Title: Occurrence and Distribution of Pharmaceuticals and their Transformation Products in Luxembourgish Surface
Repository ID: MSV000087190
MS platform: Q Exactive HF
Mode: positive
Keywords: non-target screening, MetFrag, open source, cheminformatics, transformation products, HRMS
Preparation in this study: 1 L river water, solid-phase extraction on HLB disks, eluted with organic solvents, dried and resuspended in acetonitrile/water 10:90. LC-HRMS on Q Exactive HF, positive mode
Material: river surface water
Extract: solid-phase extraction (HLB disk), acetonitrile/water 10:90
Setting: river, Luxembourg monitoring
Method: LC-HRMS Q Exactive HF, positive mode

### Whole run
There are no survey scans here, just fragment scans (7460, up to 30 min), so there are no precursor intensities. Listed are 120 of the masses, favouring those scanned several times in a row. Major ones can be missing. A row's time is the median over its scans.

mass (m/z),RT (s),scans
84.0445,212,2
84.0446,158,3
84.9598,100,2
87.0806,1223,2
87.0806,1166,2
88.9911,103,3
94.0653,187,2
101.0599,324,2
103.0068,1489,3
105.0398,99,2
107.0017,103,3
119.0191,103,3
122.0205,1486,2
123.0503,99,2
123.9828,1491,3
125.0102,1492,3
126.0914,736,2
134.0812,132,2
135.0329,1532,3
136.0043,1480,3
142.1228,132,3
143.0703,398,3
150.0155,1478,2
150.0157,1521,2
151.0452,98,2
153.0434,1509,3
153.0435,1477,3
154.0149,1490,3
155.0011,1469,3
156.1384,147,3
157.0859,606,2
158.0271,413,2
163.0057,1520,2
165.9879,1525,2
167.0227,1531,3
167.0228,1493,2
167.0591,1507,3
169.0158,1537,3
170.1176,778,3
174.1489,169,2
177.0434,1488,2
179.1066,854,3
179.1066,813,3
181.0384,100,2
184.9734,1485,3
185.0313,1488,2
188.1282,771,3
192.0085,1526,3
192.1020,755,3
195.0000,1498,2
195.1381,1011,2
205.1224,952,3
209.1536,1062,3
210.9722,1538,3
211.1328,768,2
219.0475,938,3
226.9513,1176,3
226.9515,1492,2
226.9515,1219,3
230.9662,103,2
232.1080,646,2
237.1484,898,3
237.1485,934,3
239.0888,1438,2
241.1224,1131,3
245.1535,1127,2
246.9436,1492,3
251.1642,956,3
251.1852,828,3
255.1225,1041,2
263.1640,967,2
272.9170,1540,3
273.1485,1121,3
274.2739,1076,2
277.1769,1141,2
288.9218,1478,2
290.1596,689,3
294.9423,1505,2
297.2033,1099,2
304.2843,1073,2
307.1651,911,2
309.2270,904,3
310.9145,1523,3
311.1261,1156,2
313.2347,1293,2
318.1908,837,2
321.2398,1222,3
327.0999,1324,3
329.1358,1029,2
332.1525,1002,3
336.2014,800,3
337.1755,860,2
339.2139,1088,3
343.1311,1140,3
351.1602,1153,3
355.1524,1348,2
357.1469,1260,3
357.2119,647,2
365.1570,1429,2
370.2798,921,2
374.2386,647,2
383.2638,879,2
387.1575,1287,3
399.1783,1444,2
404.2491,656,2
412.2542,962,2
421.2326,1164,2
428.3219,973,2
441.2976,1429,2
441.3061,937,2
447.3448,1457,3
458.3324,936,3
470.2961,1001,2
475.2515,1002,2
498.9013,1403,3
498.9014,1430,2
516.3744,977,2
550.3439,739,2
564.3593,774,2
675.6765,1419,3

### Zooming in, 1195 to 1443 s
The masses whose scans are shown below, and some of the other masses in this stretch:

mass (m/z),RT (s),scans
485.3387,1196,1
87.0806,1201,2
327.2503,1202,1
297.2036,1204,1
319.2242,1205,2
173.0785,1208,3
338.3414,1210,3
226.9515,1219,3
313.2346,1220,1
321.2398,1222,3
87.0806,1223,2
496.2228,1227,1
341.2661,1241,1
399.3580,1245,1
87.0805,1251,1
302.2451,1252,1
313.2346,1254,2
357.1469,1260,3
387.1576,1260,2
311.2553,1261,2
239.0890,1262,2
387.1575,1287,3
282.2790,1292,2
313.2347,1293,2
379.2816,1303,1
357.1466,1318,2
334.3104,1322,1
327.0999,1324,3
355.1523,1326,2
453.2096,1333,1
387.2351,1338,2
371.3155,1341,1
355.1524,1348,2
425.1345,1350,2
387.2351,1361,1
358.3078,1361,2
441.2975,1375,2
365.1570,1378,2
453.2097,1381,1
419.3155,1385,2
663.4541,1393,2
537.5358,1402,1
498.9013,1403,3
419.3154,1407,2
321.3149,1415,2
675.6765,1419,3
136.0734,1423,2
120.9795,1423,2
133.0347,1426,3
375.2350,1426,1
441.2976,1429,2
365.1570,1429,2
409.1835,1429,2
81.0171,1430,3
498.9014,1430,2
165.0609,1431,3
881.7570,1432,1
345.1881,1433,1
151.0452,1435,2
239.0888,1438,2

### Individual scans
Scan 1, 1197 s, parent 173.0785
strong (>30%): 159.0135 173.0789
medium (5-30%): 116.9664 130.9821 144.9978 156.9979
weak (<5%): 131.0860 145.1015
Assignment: Ion formula probably C6H14NaO4+. This ion alone may not settle the call. Some main peaks are unassigned, so the spectrum may be mixed.

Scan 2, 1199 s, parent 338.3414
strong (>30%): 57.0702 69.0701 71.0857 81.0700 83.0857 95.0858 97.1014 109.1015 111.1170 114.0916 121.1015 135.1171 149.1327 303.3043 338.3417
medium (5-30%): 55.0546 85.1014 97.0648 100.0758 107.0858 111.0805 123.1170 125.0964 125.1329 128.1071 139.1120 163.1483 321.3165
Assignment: Likely formula C22H43NO ([M+H]+, ion C22H44NO+). Confidence 0.95. Class: Fatty Acyls.
Peak formulas, by exact mass:
- 55.0546: C4H7+
- 57.0702: C4H9+
- 69.0701: C5H9+
- 71.0857: C5H11+
- 81.0700: C6H9+
- 83.0857: C6H11+
- 85.1014: C6H13+
- 95.0858: C7H11+
- 97.0648: C6H9O+
- 97.1014: C7H13+
- 100.0758: C5H10NO+
- 107.0858: C8H11+
- 109.1015: C8H13+
- 111.0805: C7H11O+
- 111.1170: C8H15+
- 114.0916: C6H12NO+
- 121.1015: C9H13+
- 123.1170: C9H15+
- 125.0964: C8H13O+
- 125.1329: C9H17+
- 128.1071: C7H14NO+
- 135.1171: C10H15+
- 139.1120: C9H15O+
- 149.1327: C11H17+
- 163.1483: C12H19+
- 303.3043: C22H39+ (H2O + NH3 lost)
- 321.3165: C22H41O+ (NH3 lost)
- 338.3417: C22H44NO+ (precursor)

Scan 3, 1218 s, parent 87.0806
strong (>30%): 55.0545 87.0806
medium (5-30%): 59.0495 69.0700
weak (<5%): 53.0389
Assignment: Likely formula C5H10O ([M+H]+, ion C5H11O+). Confidence 1.00. Class: Organooxygen compounds.
Candidates for C5H10O [M+H]+, with the chance of each:
- Pentanal, CCCCC=O 0.06
- 2-Pentanone, CCCC(C)=O 0.05
- Isovaleraldehyde, CC(C)CC=O 0.05
- none of these 0.84
Peak formulas, by exact mass:
- 55.0545: C4H7+ (CH4O lost)
- 59.0495: C3H7O+ (C2H4 lost)
- 69.0700: C5H9+ (H2O lost)
- 87.0806: C5H11O+ (precursor)

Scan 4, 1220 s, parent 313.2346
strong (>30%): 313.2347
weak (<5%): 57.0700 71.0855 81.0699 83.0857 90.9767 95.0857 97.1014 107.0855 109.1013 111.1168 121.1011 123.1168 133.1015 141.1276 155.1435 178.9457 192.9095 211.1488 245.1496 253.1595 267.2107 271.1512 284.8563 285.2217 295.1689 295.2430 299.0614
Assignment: Low-mass fragments fit 111.1168 C8H15+, 109.1013 C8H13+, 107.0855 C8H11+, 97.1014 C7H13+, 95.0857 C7H11+, 83.0857 C6H11+, 81.0699 C6H9+, 71.0855 C5H11+, 57.0700 C4H9+.

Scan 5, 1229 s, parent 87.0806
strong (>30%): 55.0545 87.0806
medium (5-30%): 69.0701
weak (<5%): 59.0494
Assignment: Likely formula C5H10O ([M+H]+, ion C5H11O+). Confidence 1.00. Class: Organooxygen compounds.
Candidates for C5H10O [M+H]+, with the chance of each:
- Pentanal, CCCCC=O 0.06
- 2-Pentanone, CCCC(C)=O 0.05
- Isovaleraldehyde, CC(C)CC=O 0.05
- none of these 0.84
Peak formulas, by exact mass:
- 55.0545: C4H7+ (CH4O lost)
- 59.0494: C3H7O+ (C2H4 lost)
- 69.0701: C5H9+ (H2O lost)
- 87.0806: C5H11O+ (precursor)

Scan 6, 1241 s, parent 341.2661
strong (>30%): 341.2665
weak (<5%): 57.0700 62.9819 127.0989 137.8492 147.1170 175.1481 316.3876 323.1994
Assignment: Ion formula probably C18H38NaO4+. This ion alone may not settle the call.

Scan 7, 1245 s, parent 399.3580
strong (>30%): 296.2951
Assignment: Likely formula C23H46N2O3 ([M+H]+, ion C23H47N2O3+). A better scan would help confirm this. Confidence 0.89.
Candidates for C23H46N2O3 [M+H]+, with the chance of each:
- pendecamaine, CCCCCCCCCCCCCCCC(=O)NCCC[N+](C)(C)CC(=O)[O-] 0.44
- none of these 0.56
Peak formulas, by exact mass:
- 296.2951: C19H38NO+

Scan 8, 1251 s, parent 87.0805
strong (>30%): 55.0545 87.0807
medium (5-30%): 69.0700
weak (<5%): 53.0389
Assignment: Likely formula C5H10O ([M+H]+, ion C5H11O+). Confidence 1.00. Class: Organooxygen compounds.
Candidates for C5H10O [M+H]+, with the chance of each:
- Pentanal, CCCCC=O 0.06
- 2-Pentanone, CCCC(C)=O 0.05
- Isovaleraldehyde, CC(C)CC=O 0.05
- none of these 0.84
Peak formulas, by exact mass:
- 55.0545: C4H7+ (CH4O lost)
- 69.0700: C5H9+ (H2O lost)
- 87.0807: C5H11O+ (precursor)

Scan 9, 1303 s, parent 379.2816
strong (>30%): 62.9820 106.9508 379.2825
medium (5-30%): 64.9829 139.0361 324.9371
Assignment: Ion formula probably C21H40NaO4+.

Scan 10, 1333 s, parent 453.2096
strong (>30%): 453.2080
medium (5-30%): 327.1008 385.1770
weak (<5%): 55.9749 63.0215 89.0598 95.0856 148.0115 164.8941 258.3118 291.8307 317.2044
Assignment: Low-mass fragments fit 95.0856 C7H11+, 89.0598 C4H9O2+.

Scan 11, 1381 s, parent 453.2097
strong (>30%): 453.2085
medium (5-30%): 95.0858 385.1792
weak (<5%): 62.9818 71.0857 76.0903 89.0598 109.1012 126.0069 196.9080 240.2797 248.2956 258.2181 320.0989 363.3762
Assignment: Low-mass fragments fit 109.1012 C8H13+, 95.0858 C7H11+, 89.0598 C4H9O2+, 71.0857 C5H11+.

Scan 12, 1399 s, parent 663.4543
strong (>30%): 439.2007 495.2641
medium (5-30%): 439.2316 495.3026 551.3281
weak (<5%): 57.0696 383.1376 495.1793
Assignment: Ion formula probably C42H64O4P+. This spectrum alone may not be enough to confirm it.

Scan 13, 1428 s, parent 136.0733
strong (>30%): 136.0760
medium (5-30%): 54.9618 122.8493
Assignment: Ion formula probably C6H11NNaO+. A better scan would help confirm this.

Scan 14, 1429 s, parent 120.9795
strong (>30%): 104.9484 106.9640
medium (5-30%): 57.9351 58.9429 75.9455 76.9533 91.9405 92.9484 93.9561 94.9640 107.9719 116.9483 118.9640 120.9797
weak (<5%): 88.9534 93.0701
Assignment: Likely inorganic or metal-containing ion. Confidence 0.80.

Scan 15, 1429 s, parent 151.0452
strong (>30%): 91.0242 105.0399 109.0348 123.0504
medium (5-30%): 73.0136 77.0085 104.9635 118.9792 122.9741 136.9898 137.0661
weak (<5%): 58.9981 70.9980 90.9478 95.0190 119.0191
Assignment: Losses from the precursor: CO to 123.0504, C2H2O to 109.0348, CH2O2 to 105.0399, C2H4O2 to 91.0242.

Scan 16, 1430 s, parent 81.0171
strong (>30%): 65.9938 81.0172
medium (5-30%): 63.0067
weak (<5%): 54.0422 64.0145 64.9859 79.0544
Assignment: Losses from the precursor: H2O to 63.0067.

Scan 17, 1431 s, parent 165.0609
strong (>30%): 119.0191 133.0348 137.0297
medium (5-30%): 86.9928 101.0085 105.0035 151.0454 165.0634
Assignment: Likely magnesium adduct ion: MgC4H13O5+. Confidence 0.94.

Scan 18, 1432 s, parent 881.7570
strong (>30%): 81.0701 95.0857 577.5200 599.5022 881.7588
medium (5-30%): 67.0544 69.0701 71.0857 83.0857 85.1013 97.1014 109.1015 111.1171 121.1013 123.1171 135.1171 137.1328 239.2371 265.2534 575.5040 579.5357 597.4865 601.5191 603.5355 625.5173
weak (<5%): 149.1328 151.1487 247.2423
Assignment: Likely formula C55H102O6 ([M+Na]+, ion C55H102NaO6+). Confidence 0.92. Class: Glycerolipids.
Peak formulas, by exact mass:
- 67.0544: C5H7+
- 69.0701: C5H9+
- 71.0857: C5H11+
- 81.0701: C6H9+
- 83.0857: C6H11+
- 85.1013: C6H13+
- 95.0857: C7H11+
- 97.1014: C7H13+
- 109.1015: C8H13+
- 111.1171: C8H15+
- 121.1013: C9H13+
- 123.1171: C9H15+
- 135.1171: C10H15+
- 137.1328: C10H17+
- 149.1328: C11H17+
- 151.1487: C11H19+
- 239.2371: C16H31O+
- 247.2423: C18H31+
- 265.2534: C18H33O+
- 597.4865: C37H66NaO4+
- 625.5173: C39H70NaO4+
- 881.7588: C55H102NaO6+ (precursor)

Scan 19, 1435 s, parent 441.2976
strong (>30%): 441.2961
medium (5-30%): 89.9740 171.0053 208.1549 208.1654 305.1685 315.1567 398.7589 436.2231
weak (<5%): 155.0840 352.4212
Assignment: Tentatively Diisononyl phthalate, CC(C)CCCCCCOC(=O)c1ccccc1C(=O)OCCCCCCC(C)C or a related isomer (C26H42O4, [M+Na]+).

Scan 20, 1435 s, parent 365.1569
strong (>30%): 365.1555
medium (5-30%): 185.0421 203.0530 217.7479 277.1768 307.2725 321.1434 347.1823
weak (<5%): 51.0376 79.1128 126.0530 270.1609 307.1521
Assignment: Ion formula probably C17H26NaO7+. A better scan would help confirm this. Confidence 0.77.
Peak formulas, by exact mass:
- 185.0421: C6H10NaO5+
- 203.0530: C6H12NaO6+
- 270.1609: C16H23NaO2+•
- 277.1768: C15H26NaO3+ (C2O4 lost)
- 307.1521: C15H24NaO5+ (C2H2O2 lost)
- 365.1555: C17H26NaO7+ (precursor)

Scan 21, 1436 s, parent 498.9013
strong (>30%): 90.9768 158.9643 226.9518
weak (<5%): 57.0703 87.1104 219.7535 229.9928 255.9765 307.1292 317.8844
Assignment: Likely salt cluster ion. Confidence 0.96.

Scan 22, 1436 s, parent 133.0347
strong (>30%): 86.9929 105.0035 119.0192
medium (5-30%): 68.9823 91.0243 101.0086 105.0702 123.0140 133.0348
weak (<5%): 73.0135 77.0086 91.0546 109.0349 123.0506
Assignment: Likely magnesium adduct ion: MgC3H9O4+. Confidence 0.97.

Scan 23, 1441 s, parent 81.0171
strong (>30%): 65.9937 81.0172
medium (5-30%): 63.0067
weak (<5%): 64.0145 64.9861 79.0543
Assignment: Losses from the precursor: H2O to 63.0067.

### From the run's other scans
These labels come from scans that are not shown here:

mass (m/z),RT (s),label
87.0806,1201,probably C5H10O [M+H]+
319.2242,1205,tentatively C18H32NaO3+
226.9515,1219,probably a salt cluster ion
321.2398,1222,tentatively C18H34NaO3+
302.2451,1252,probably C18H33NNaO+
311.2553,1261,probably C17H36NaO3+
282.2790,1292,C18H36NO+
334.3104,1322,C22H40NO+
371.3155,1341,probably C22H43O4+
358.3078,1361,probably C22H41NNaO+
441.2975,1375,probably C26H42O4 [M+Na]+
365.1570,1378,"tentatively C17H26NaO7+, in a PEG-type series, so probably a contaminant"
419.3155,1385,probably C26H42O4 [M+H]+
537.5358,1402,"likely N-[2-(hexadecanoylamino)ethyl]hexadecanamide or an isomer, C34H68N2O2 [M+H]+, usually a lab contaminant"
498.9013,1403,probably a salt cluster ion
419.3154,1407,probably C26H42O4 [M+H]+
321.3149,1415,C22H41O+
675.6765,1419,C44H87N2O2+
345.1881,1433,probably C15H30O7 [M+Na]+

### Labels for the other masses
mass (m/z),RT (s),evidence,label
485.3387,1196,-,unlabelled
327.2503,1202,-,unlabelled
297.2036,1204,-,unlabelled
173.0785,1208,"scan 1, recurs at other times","tentatively C6H14NaO4+ (the spectrum may be mixed) (perhaps background, or a peak's tail)"
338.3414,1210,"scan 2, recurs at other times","probably C22H43NO [M+H]+ (perhaps background, or a peak's tail)"
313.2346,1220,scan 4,unlabelled
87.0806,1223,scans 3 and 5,probably C5H10O [M+H]+
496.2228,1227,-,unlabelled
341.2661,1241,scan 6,tentatively C18H38NaO4+
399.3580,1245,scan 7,probably C23H46N2O3 [M+H]+
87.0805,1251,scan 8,probably C5H10O [M+H]+
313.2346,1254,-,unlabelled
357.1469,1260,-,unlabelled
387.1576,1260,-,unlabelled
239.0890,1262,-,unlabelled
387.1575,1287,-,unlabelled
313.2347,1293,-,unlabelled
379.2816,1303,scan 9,tentatively C21H40NaO4+
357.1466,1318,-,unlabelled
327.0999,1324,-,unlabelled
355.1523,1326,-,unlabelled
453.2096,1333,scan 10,unlabelled
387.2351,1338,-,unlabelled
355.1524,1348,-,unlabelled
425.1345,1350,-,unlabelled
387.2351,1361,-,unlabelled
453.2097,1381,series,"likely a PEG-type polymer or detergent, in a series 44.026 Da apart in neutral mass"
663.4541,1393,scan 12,tentatively C42H64O4P+
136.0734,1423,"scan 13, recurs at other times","tentatively C6H11NNaO+ (perhaps background, or a peak's tail)"
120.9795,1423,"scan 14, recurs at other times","probably an inorganic or metal-containing ion (perhaps background, or a peak's tail)"
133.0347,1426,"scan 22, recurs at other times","probably a magnesium adduct ion (perhaps background, or a peak's tail)"
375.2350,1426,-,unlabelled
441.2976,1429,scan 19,"tentatively Diisononyl phthalate or an isomer, C26H42O4 [M+Na]+, usually a lab contaminant"
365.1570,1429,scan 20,"tentatively C17H26NaO7+, in a PEG-type series, so probably a contaminant"
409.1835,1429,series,"likely a PEG-type polymer or detergent, in a series 44.026 Da apart in neutral mass"
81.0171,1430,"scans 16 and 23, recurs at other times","unlabelled (perhaps background, or a peak's tail)"
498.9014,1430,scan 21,probably a salt cluster ion
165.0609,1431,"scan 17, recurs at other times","probably a magnesium adduct ion (perhaps background, or a peak's tail)"
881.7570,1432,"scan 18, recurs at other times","probably C55H102O6 [M+Na]+ (perhaps background, or a peak's tail)"
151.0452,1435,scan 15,unlabelled
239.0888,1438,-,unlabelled